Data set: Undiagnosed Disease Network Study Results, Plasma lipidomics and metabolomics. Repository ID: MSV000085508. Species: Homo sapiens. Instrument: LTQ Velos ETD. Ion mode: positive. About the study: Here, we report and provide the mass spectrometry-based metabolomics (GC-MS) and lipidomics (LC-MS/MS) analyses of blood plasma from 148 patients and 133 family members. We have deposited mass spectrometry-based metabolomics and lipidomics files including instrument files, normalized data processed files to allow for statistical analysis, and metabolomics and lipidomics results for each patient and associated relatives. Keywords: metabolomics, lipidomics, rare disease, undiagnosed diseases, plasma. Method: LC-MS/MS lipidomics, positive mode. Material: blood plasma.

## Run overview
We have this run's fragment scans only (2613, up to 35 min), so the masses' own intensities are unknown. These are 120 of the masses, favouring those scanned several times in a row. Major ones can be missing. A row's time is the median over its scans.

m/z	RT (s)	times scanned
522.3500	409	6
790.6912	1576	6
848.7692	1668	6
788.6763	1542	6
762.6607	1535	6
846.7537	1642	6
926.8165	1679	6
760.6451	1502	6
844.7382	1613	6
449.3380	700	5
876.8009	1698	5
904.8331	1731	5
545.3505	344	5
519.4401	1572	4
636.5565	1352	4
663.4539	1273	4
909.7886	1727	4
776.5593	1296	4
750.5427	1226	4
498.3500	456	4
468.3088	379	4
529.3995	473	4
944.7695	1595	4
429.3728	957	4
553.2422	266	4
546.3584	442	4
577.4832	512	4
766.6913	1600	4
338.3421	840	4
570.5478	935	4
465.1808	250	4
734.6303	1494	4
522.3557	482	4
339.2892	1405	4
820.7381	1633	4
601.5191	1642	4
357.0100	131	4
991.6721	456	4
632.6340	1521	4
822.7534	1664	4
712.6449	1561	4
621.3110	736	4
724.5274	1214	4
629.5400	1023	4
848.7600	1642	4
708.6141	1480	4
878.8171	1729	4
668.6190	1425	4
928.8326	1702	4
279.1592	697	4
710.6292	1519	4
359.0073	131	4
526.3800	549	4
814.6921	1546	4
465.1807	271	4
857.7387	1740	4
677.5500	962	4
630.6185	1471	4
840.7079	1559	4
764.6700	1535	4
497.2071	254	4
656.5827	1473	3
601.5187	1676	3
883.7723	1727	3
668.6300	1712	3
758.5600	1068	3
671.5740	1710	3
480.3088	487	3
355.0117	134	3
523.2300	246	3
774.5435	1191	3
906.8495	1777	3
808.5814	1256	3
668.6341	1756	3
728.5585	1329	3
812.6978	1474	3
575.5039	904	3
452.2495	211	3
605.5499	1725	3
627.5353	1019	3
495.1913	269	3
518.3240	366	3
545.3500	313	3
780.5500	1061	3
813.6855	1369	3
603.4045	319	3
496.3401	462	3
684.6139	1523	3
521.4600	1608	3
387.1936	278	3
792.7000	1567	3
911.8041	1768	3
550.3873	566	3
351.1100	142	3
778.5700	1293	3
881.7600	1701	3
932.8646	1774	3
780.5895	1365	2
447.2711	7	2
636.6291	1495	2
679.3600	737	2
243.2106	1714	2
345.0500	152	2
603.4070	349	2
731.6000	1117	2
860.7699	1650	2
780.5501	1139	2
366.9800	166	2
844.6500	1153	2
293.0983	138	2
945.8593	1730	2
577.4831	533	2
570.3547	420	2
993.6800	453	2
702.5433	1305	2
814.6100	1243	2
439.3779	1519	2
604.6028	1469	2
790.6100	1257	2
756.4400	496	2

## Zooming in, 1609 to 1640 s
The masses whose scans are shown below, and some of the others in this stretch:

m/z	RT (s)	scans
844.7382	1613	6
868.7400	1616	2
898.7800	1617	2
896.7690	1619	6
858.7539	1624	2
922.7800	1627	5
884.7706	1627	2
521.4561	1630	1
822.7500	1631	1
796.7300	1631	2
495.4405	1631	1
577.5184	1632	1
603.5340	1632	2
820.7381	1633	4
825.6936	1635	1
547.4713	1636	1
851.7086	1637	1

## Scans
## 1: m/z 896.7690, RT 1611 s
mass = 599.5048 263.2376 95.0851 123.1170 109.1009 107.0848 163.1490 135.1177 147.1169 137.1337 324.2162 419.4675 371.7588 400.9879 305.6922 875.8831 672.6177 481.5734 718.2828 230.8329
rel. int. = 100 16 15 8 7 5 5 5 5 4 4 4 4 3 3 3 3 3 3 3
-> Level 3: TG 54:6 | C57H98O6 | [M+NH4]+. Sum composition; the individual chains are not resolved.
Peaks:
95.0851 = C7H11+
107.0848 = C8H11+
109.1009 = C8H13+
123.1170 = C9H15+
135.1177 = C10H15+
147.1169 = C11H15+
163.1490 = C12H19+
263.2376 = C18H31O+
599.5048 = C39H67O4+

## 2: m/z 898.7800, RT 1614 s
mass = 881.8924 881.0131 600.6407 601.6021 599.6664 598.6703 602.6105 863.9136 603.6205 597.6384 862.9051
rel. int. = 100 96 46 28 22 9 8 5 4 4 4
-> Ion formula probably C57H102NO6+. What was isolated is the M+2 isotope of that ion.

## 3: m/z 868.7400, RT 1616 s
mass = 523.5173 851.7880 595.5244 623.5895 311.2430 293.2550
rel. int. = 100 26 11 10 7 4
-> Ion formula probably C55H98NO6+.

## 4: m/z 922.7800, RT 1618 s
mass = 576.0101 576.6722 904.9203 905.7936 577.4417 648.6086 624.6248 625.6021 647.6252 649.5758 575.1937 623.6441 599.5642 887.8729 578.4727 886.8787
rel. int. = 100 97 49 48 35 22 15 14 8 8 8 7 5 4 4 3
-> Ion formula probably C59H104NO6+. This scan alone may not settle the call. Much of the strong signal is not assigned to this ion.

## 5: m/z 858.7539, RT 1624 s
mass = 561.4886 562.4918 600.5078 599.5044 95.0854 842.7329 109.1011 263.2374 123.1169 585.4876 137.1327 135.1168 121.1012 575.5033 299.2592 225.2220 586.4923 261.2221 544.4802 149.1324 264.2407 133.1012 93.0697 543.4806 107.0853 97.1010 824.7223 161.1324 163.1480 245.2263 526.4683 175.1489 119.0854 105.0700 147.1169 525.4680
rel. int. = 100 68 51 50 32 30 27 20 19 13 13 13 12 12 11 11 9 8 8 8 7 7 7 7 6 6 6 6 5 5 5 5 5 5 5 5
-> Lipid: TG 51:4 (C54H96O6, [M+NH4]+).
Peaks:
93.0697 = C7H9+
95.0854 = C7H11+
97.1010 = C7H13+
105.0700 = C8H9+
107.0853 = C8H11+
109.1011 = C8H13+
119.0854 = C9H11+
121.1012 = C9H13+
123.1169 = C9H15+
133.1012 = C10H13+
135.1168 = C10H15+
137.1327 = C10H17+
147.1169 = C11H15+
149.1324 = C11H17+
161.1324 = C12H17+
163.1480 = C12H19+
175.1489 = C13H19+
225.2220 = C15H29O+
245.2263 = C18H29+
261.2221 = C18H29O+
263.2374 = C18H31O+
299.2592 = C18H35O3+
525.4680 = C36H61O2+
543.4806 = C36H63O3+
561.4886 = C36H65O4+
575.5033 = C37H67O4+
585.4876 = C38H65O4+
599.5044 = C39H67O4+
842.7329 = C54H98O6+•

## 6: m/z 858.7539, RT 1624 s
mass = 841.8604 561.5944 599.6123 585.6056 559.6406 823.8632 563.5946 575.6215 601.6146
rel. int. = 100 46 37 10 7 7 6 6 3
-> Ion formula probably C54H100NO6+. This scan alone may not settle the call. Much of the strong signal is not assigned to this ion.

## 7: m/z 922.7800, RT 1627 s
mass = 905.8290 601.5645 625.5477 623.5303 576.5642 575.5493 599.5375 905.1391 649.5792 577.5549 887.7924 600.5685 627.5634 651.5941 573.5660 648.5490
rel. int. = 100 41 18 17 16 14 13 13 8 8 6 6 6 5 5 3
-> Ion formula probably C59H104NO6+. This scan alone may not settle the call.

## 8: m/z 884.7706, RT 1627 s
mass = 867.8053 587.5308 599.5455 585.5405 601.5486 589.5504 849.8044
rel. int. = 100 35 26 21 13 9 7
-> Ion formula probably C56H102NO6+. This scan alone may not settle the call. Much of the strong signal is not assigned to this ion.

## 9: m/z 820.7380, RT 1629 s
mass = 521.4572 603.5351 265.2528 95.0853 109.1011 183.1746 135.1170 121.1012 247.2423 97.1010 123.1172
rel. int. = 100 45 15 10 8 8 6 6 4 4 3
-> triacylglycerol; TG 48:2; C51H94O6; [M+NH4]+. Only the total of carbons and double bonds is known.
Peaks:
95.0853 = C7H11+
109.1011 = C8H13+
121.1012 = C9H13+
135.1170 = C10H15+
183.1746 = C12H23O+
247.2423 = C18H31+
265.2528 = C18H33O+
521.4572 = C33H61O4+
603.5351 = C39H71O4+

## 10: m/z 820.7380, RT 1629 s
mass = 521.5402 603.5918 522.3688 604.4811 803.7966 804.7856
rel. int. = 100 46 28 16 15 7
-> Ion formula probably C51H98NO6+.

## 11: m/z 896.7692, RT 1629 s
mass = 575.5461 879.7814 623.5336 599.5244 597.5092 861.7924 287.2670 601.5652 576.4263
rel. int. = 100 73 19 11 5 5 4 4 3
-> Ion formula C57H102NO6+; adduct and structure open. Confidence 0.94. Class: Glycerolipids.
Peaks:
575.5461 = C41H69N+•
597.5092 = C36H69O6+
599.5244 = C36H71O6+

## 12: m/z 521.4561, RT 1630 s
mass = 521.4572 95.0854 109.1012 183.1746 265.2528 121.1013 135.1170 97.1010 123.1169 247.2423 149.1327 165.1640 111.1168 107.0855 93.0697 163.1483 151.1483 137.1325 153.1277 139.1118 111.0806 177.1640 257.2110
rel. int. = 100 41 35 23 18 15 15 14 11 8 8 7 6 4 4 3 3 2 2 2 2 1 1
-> Ion formula C33H61O4+; adduct and structure open. Confidence 1.00. Class: Glycerolipids.
Peaks:
93.0697 = C7H9+
95.0854 = C7H11+
97.1010 = C7H13+
107.0855 = C8H11+
109.1012 = C8H13+
111.0806 = C7H11O+
111.1168 = C8H15+
121.1013 = C9H13+
123.1169 = C9H15+
135.1170 = C10H15+
137.1325 = C10H17+
139.1118 = C9H15O+
149.1327 = C11H17+
151.1483 = C11H19+
153.1277 = C10H17O+
163.1483 = C12H19+
165.1640 = C12H21+
183.1746 = C12H23O+
247.2423 = C18H31+
265.2528 = C18H33O+
521.4572 = precursor

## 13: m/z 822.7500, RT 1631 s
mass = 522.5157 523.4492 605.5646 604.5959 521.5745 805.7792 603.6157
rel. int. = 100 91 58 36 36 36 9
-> Ion formula probably C51H100NO6+. This scan alone may not settle the call. Much of the strong signal is not assigned to this ion.

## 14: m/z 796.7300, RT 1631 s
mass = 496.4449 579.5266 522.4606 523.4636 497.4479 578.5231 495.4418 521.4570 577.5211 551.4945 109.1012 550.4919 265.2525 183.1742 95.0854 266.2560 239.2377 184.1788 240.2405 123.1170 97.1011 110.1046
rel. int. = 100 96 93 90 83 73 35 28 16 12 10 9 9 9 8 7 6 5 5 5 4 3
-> By mass alone: 109.1012 C8H13+, 95.0854 C7H11+.

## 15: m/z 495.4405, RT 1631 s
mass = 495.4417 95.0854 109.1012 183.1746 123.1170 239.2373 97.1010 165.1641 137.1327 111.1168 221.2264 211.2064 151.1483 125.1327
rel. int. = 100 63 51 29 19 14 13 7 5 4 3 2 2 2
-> Ion formula C31H59O4+; adduct and structure open. Confidence 0.98. Class: Glycerolipids.
Peaks:
95.0854 = C7H11+
97.1010 = C7H13+
109.1012 = C8H13+
111.1168 = C8H15+
123.1170 = C9H15+
137.1327 = C10H17+
165.1641 = C12H21+
183.1746 = C12H23O+
221.2264 = C16H29+
239.2373 = C16H31O+
495.4417 = precursor

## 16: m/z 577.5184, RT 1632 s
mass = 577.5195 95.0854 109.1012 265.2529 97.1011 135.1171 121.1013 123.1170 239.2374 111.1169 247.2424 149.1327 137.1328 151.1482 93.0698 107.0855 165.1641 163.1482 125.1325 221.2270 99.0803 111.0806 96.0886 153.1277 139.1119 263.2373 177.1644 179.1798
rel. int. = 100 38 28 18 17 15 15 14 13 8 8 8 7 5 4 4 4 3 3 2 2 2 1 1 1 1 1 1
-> Ion formula C37H69O4+; adduct and structure open. Confidence 1.00. Class: Glycerolipids.
Peaks:
93.0698 = C7H9+
95.0854 = C7H11+
97.1011 = C7H13+
99.0803 = C6H11O+
107.0855 = C8H11+
109.1012 = C8H13+
111.1169 = C8H15+
121.1013 = C9H13+
123.1170 = C9H15+
125.1325 = C9H17+
135.1171 = C10H15+
137.1328 = C10H17+
149.1327 = C11H17+
151.1482 = C11H19+
163.1482 = C12H19+
165.1641 = C12H21+
221.2270 = C16H29+
239.2374 = C16H31O+
247.2424 = C18H31+
265.2529 = C18H33O+
577.5195 = precursor

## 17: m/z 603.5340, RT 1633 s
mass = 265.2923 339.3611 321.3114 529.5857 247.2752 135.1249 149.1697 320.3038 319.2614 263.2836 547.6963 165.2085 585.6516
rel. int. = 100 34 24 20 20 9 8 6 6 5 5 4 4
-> Ion formula C39H71O4+; adduct and structure open. This scan alone may not settle the call.

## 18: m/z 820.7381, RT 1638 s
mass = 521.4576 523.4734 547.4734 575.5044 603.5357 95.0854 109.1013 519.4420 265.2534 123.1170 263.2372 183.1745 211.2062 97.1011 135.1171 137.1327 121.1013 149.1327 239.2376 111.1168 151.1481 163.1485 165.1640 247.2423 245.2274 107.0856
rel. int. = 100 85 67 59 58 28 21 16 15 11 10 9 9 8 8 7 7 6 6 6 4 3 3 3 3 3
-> Lipid: TG 48:2 (C51H94O6, [M+NH4]+). Sum composition; the individual chains are not resolved.
Peaks:
95.0854 = C7H11+
97.1011 = C7H13+
109.1013 = C8H13+
111.1168 = C8H15+
121.1013 = C9H13+
123.1170 = C9H15+
135.1171 = C10H15+
137.1327 = C10H17+
149.1327 = C11H17+
183.1745 = C12H23O+
211.2062 = C14H27O+
239.2376 = C16H31O+
263.2372 = C18H31O+
265.2534 = C18H33O+
519.4420 = C33H59O4+
521.4576 = C33H61O4+
523.4734 = C33H63O4+
547.4734 = C35H63O4+
575.5044 = C37H67O4+
603.5357 = C39H71O4+

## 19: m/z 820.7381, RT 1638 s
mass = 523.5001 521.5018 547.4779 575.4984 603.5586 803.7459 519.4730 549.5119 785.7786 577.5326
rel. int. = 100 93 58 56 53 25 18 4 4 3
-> Ion formula C51H98NO6+; adduct and structure open.

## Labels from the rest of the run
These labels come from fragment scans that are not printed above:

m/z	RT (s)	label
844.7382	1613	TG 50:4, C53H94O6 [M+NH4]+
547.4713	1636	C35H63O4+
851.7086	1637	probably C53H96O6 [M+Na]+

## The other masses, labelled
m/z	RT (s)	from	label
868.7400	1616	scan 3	tentatively C55H98NO6+
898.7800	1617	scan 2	perhaps an isotope peak of C57H102NO6+
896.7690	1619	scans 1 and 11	TG 54:6, C57H98O6 [M+NH4]+
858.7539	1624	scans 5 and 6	TG 51:4, C54H96O6 [M+NH4]+
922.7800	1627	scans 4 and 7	tentatively C59H104NO6+ (the spectrum may be mixed)
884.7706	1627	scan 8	tentatively C56H102NO6+ (the spectrum may be mixed)
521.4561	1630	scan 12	C33H61O4+
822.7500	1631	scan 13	tentatively C51H100NO6+ (the spectrum may be mixed)
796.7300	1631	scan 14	unknown
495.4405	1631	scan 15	C31H59O4+
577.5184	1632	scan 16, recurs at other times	C37H69O4+ (perhaps background, or a peak's tail)
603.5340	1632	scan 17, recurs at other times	probably C39H71O4+ (perhaps background, or a peak's tail)
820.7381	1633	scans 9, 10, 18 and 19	TG 48:2, C51H94O6 [M+NH4]+
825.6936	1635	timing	probably [M+Na]+ of the molecule that gives 820.7381 (TG 48:2)

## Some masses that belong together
- At 1633 s, 2 masses probably come from one molecule, TG 48:2 (C51H94O6): 820.7381 [M+NH4]+ and 825.6936 [M+Na]+.